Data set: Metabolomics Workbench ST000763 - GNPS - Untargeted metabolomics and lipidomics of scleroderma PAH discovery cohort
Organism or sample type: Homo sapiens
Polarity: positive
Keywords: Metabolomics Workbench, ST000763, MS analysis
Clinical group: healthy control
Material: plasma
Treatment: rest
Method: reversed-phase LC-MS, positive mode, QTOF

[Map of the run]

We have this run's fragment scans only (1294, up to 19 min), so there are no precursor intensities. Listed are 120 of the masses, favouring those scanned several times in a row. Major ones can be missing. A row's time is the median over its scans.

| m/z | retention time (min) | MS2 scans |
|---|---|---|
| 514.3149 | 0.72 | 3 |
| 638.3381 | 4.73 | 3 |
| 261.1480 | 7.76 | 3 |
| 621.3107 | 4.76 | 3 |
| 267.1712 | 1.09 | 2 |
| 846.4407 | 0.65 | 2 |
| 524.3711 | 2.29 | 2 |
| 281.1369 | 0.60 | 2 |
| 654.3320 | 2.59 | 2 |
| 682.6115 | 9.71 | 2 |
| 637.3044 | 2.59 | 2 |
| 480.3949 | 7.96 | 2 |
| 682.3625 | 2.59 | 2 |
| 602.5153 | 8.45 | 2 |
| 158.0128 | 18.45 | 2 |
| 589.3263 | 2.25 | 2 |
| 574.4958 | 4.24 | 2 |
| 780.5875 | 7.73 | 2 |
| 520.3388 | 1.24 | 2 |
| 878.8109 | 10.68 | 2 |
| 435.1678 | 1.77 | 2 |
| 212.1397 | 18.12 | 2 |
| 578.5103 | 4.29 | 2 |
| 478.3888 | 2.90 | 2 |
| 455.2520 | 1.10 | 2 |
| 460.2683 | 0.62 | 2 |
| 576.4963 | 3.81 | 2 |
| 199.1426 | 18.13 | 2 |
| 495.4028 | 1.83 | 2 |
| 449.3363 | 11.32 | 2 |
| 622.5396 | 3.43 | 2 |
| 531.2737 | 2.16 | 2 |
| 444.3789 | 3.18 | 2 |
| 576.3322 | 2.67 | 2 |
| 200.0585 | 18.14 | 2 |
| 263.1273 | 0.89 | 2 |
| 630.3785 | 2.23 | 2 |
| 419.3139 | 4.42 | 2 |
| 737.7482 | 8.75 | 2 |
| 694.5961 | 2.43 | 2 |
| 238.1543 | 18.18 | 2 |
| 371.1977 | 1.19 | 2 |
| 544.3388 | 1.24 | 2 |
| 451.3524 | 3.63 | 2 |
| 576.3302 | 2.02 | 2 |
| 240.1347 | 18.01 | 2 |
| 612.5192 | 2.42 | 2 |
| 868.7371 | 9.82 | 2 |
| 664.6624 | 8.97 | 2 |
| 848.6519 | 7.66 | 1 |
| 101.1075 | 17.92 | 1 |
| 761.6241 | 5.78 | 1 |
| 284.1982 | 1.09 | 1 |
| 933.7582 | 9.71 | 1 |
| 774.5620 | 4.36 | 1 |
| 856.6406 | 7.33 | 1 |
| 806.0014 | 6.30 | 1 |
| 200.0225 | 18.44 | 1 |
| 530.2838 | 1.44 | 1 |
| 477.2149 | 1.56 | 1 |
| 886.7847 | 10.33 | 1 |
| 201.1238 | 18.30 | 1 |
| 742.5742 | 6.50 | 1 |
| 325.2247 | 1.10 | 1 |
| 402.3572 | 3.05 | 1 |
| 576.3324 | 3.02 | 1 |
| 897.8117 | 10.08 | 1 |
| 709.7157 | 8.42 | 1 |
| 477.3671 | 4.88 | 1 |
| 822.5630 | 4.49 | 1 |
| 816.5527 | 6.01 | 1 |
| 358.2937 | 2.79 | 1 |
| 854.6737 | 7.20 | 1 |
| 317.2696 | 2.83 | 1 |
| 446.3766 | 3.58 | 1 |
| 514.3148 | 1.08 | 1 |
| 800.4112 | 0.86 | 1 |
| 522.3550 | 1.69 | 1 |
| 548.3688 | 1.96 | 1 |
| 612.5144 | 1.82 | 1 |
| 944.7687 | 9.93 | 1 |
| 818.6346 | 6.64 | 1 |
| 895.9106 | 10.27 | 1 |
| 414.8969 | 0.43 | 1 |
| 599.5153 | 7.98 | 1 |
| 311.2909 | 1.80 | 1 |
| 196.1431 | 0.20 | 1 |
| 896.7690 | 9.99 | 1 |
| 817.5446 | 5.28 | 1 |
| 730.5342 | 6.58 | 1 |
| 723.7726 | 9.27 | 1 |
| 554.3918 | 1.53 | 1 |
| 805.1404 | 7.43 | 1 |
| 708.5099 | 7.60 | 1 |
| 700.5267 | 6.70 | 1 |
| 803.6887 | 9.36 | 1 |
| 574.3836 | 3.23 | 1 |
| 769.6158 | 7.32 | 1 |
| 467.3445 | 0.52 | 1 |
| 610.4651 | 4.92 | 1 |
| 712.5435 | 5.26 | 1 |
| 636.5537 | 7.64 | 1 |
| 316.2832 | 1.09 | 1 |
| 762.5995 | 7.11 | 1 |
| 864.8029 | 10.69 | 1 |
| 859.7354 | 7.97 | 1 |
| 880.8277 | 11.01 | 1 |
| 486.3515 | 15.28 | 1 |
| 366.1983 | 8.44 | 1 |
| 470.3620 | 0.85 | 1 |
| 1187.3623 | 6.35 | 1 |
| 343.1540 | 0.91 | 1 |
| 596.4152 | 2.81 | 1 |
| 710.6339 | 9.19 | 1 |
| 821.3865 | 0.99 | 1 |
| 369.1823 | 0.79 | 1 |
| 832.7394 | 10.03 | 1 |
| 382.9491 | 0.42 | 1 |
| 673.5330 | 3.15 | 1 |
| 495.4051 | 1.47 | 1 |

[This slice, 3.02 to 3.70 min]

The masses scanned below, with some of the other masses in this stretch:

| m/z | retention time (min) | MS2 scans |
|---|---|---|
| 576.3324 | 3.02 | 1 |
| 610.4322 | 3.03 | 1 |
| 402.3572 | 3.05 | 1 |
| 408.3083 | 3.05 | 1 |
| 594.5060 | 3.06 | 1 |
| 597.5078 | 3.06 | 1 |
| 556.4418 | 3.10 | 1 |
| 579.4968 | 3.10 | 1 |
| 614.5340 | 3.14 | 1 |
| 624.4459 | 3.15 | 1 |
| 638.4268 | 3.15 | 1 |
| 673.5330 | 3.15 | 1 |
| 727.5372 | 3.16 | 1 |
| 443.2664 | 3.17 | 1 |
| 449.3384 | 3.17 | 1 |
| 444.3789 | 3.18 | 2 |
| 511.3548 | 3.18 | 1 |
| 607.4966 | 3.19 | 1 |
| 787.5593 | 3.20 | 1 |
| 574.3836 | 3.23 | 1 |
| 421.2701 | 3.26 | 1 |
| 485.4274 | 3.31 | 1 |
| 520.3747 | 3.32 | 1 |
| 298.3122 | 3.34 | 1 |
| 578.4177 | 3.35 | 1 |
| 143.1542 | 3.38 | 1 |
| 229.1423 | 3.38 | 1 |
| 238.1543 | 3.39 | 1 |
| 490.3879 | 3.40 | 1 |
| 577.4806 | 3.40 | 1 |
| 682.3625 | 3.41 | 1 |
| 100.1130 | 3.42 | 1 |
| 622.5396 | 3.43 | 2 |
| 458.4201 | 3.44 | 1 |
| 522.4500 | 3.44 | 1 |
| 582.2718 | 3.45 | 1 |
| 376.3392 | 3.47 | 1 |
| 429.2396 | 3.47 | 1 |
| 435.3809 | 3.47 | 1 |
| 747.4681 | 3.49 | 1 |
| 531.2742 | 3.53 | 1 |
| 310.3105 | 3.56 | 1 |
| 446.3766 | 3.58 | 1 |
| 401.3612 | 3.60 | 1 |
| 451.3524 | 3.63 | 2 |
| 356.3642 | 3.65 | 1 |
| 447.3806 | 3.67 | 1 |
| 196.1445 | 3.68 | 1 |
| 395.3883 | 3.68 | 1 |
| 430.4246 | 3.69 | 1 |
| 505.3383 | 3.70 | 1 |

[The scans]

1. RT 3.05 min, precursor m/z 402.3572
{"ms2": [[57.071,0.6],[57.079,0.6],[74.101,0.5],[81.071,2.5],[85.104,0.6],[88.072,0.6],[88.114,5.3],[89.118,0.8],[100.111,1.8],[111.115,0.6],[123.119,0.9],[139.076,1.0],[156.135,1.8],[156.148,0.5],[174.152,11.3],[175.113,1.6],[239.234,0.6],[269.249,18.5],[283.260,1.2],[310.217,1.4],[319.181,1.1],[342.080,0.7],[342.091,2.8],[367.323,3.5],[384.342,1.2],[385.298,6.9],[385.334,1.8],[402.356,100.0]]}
Ion formula probably C23H48NO4+. A better scan would help confirm this.

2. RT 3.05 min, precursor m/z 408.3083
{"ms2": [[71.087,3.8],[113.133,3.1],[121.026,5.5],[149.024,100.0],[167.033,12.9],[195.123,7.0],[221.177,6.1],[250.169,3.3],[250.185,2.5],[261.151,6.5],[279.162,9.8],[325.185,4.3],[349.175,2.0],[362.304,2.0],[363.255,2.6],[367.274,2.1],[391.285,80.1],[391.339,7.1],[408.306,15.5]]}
Likely formula C24H38O4 ([M+NH4]+, ion C24H42NO4+).
Fragment ions: 149.024 C8H5O3+ | 167.033 C8H7O4+ | 391.285 C24H39O4+ (loss of NH3)

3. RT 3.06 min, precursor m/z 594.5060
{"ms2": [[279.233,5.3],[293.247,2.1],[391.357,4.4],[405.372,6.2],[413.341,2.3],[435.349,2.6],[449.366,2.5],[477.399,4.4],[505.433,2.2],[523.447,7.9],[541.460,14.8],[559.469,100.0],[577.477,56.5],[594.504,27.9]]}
Ion formula probably C36H68NO5+. Another ion of the same compound would help confirm this.

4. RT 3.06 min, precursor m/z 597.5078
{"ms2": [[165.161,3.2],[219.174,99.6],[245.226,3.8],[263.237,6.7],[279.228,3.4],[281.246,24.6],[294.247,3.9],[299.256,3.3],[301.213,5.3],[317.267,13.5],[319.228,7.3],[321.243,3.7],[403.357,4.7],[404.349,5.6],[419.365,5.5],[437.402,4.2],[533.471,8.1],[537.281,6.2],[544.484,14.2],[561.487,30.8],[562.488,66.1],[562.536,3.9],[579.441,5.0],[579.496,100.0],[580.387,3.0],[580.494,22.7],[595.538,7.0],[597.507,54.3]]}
Ion formula probably C36H69O6+. The call may need more than this one scan.
Fragment ions: 219.174 C15H23O+ | 263.237 C18H31O+ | 317.267 C18H37O4+ | 319.228 C20H31O3+ | 437.402 C28H53O3+ (loss of C8H16O3) | 544.484 C36H64O3+• | 561.487 C36H65O4+ (loss of 2 H2O) | 579.496 C36H67O5+ (loss of H2O) | 597.507 C36H69O6+ precursor

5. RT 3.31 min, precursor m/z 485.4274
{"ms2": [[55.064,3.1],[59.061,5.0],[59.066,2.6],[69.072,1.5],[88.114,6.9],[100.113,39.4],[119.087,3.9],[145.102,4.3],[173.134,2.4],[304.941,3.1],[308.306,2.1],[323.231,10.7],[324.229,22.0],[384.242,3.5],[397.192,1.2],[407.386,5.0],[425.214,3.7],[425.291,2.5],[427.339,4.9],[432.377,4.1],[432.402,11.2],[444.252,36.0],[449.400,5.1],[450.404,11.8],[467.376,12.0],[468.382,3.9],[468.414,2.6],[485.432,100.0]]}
Ion formula probably C28H57N2O4+. A better scan would help confirm this.

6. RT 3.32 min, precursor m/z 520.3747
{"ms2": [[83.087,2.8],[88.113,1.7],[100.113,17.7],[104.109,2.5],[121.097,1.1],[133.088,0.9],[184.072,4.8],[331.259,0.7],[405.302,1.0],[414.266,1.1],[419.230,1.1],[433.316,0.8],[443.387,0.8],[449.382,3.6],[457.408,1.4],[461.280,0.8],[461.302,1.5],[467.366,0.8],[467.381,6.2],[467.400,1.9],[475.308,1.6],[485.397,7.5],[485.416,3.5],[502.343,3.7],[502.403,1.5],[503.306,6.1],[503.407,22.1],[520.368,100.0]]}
Fragments with one fitting formula: 121.097 C4H13N2O2+, 100.113 C6H14N+, 88.113 C5H14N+.

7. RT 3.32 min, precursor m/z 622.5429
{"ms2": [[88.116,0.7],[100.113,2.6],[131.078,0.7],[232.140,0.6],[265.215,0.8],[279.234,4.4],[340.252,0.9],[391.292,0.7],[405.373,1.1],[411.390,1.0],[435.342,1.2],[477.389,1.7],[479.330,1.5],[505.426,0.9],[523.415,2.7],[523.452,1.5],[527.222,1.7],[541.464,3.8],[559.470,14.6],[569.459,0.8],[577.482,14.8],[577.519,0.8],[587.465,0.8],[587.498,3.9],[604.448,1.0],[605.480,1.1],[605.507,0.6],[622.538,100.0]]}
Ion formula probably C38H72NO5+.
Fragment ions: 265.215 C17H29O2+ | 405.373 C27H49O2+ | 505.426 C32H57O4+ (loss of C6H15NO) | 523.452 C36H59O2+ | 541.464 C36H61O3+ | 559.470 C36H63O4+ | 577.482 C36H65O5+ (loss of C2H7N) | 577.519 C37H69O4+ (loss of CH3NO) | 622.538 C38H72NO5+ precursor

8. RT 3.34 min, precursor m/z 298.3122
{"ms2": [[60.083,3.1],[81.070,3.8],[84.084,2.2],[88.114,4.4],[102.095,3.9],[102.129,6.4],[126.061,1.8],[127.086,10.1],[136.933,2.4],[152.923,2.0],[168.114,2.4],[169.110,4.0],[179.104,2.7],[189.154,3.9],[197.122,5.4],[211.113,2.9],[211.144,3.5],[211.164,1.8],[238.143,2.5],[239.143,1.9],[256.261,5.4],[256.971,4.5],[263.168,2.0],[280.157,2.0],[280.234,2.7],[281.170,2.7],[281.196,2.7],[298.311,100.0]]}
Ion formula probably C19H40NO+. A better scan would help confirm this.

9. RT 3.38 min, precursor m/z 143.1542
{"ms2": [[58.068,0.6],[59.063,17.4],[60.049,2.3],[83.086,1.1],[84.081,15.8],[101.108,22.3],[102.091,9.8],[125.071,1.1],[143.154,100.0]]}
Likely formula C8H18N2 ([M+H]+, ion C8H19N2+).
Chance of each structure for C8H18N2 [M+H]+: N,N'-di(propan-2-yl)ethene-1,2-diamine, CC(C)NC=CNC(C)C, p=6% | N,N'-di(propan-2-yl)ethanimidamide, CC(=NC(C)C)NC(C)C, p=6% | other, p=88%
Fragment ions: 83.086 C6H11+ (loss of C2H8N2) | 84.081 C5H10N+ (loss of C3H9N) | 101.108 C5H13N2+ (loss of C3H6) | 143.154 C8H19N2+ precursor

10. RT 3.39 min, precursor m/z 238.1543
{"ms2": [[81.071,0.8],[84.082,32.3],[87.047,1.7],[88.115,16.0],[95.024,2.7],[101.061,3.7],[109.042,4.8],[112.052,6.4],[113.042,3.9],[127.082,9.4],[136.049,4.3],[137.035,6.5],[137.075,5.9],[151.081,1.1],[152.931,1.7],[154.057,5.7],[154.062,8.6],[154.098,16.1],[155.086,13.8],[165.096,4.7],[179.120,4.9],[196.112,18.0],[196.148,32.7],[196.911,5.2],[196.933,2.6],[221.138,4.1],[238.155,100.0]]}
Ion formula probably C12H20N3O2+. A better scan would help confirm this.

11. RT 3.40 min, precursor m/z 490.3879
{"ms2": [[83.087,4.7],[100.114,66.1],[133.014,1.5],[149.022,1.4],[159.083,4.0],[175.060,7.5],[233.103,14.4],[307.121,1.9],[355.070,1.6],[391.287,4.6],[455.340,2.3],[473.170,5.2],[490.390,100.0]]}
Ion formula probably C30H52NO4+. A better scan would help confirm this.

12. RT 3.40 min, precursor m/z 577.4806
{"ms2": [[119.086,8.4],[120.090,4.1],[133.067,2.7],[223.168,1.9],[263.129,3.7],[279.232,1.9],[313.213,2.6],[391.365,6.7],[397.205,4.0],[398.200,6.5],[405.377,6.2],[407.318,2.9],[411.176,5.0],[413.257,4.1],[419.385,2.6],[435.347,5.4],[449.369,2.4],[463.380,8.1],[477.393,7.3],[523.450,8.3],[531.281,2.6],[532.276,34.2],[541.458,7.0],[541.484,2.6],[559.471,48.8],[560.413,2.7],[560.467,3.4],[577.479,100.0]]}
Losses from the precursor: H2O to 559.471, 3 H2O to 523.450. Fragments with one fitting formula: 119.086 C9H11+.

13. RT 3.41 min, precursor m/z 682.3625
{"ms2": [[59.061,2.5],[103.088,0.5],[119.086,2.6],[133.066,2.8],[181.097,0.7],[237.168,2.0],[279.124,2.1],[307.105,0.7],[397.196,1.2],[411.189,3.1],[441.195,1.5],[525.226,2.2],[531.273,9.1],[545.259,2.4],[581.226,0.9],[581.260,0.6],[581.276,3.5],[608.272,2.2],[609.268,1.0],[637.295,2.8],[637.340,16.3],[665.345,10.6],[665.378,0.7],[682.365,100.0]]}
Losses from the precursor: CH3NO to 637.340. Fragments with one fitting formula: 119.086 C9H11+.

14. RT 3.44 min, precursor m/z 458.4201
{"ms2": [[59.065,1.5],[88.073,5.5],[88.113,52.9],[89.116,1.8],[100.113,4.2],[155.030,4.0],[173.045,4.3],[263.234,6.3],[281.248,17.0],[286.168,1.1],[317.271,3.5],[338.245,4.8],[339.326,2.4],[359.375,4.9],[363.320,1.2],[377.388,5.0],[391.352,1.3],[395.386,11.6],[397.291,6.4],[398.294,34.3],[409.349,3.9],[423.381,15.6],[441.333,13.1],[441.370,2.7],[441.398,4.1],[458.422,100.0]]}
Fragments with one fitting formula: 100.113 C6H14N+, 88.113 C5H14N+.

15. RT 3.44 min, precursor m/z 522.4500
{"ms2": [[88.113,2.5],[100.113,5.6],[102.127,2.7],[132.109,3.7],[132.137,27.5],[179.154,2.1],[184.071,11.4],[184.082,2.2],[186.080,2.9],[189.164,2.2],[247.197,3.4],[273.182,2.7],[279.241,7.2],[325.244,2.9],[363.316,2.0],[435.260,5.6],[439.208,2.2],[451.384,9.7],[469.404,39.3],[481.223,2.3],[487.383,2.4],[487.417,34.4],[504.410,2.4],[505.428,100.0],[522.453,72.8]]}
Candidate ion formulas, none certain: C32H60NO4+ 0.68. Under C32H60NO4+: fragment formulas: 505.428 C32H57O4+, 487.417 C32H55O3+, 469.404 C32H53O2+.

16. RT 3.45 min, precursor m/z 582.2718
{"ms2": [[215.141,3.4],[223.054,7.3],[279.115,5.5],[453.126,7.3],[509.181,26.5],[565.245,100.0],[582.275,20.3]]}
Losses from the precursor: NH3 to 565.245.

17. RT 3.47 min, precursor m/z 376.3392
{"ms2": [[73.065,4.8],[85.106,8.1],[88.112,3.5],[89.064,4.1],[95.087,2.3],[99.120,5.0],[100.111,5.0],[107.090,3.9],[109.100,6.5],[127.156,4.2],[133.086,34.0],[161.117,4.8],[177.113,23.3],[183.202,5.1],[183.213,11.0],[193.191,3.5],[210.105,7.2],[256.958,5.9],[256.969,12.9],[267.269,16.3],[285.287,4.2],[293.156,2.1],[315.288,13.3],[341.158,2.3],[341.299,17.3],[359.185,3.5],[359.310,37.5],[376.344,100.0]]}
Ion formula probably C21H46NO4+. A better scan would help confirm this.

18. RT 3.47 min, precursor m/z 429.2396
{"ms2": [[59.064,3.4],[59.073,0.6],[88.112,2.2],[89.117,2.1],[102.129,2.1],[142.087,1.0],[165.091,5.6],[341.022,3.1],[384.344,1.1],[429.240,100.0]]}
Likely siloxane background ion. A better scan would help confirm this.

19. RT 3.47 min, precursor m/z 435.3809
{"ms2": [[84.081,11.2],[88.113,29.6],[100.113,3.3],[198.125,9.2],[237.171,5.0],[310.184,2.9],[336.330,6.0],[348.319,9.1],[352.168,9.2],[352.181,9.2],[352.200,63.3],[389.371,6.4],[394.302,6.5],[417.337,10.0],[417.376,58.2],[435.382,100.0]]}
Fragments with one fitting formula: 100.113 C6H14N+, 84.081 C5H10N+.

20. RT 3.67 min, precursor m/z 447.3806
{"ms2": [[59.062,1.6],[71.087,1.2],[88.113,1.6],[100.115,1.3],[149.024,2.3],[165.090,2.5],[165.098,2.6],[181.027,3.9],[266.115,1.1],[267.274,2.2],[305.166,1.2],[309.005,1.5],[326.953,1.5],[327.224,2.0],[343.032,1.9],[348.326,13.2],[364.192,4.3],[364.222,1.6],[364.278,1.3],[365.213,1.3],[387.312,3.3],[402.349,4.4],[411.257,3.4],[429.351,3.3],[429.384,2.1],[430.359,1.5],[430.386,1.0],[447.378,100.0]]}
Fragments with one fitting formula: 88.113 C5H14N+.

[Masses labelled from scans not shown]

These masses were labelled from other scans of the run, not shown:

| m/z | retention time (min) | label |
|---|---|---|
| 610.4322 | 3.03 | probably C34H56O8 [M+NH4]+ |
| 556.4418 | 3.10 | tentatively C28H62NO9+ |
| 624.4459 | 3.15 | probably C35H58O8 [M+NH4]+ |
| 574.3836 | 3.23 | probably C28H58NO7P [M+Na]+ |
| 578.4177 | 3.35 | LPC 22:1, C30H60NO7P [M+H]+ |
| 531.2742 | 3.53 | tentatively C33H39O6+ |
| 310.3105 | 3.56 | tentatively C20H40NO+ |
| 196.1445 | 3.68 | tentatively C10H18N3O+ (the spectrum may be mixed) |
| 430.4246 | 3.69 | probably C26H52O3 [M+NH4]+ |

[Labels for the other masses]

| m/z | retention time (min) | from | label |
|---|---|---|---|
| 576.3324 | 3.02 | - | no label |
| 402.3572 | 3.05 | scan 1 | tentatively C23H48NO4+ |
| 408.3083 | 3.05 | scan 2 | probably C24H38O4 [M+NH4]+ |
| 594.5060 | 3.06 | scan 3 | tentatively C36H68NO5+ |
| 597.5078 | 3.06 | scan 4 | tentatively C36H69O6+ |
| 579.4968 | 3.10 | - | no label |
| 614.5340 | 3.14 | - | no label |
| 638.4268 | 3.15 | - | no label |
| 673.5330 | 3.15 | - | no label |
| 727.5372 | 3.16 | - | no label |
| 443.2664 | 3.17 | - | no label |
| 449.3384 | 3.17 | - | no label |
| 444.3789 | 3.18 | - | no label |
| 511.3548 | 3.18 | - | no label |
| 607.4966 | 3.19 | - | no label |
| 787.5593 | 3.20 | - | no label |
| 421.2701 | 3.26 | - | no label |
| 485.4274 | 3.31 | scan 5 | tentatively C28H57N2O4+ |
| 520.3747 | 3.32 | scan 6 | no label |
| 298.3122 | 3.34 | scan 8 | tentatively C19H40NO+ |
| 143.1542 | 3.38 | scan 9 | probably C8H18N2 [M+H]+ |
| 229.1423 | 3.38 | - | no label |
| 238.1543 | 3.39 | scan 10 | tentatively C12H20N3O2+ |
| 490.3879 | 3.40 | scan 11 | tentatively C30H52NO4+ |
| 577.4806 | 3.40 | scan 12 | no label |
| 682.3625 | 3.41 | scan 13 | no label |
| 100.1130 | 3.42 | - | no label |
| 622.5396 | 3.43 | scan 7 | tentatively C38H72NO5+ |
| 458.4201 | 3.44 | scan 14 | no label |
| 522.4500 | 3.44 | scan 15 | no label |
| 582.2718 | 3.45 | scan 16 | no label |
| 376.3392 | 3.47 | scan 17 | tentatively C21H46NO4+ |
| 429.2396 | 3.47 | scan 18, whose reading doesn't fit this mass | no label |
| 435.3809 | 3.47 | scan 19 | no label |
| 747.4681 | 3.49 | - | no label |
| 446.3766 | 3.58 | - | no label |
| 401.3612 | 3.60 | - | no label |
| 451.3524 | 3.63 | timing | probably [M+K]+ of the molecule that gives 430.4246 (C26H52O3) |
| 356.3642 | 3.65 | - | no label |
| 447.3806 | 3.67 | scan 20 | no label |
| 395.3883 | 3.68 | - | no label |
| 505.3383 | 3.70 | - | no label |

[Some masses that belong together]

- At 3.69 min, 2 masses probably come from one molecule, C26H52O3: 430.4246 [M+NH4]+ and 451.3524 [M+K]+.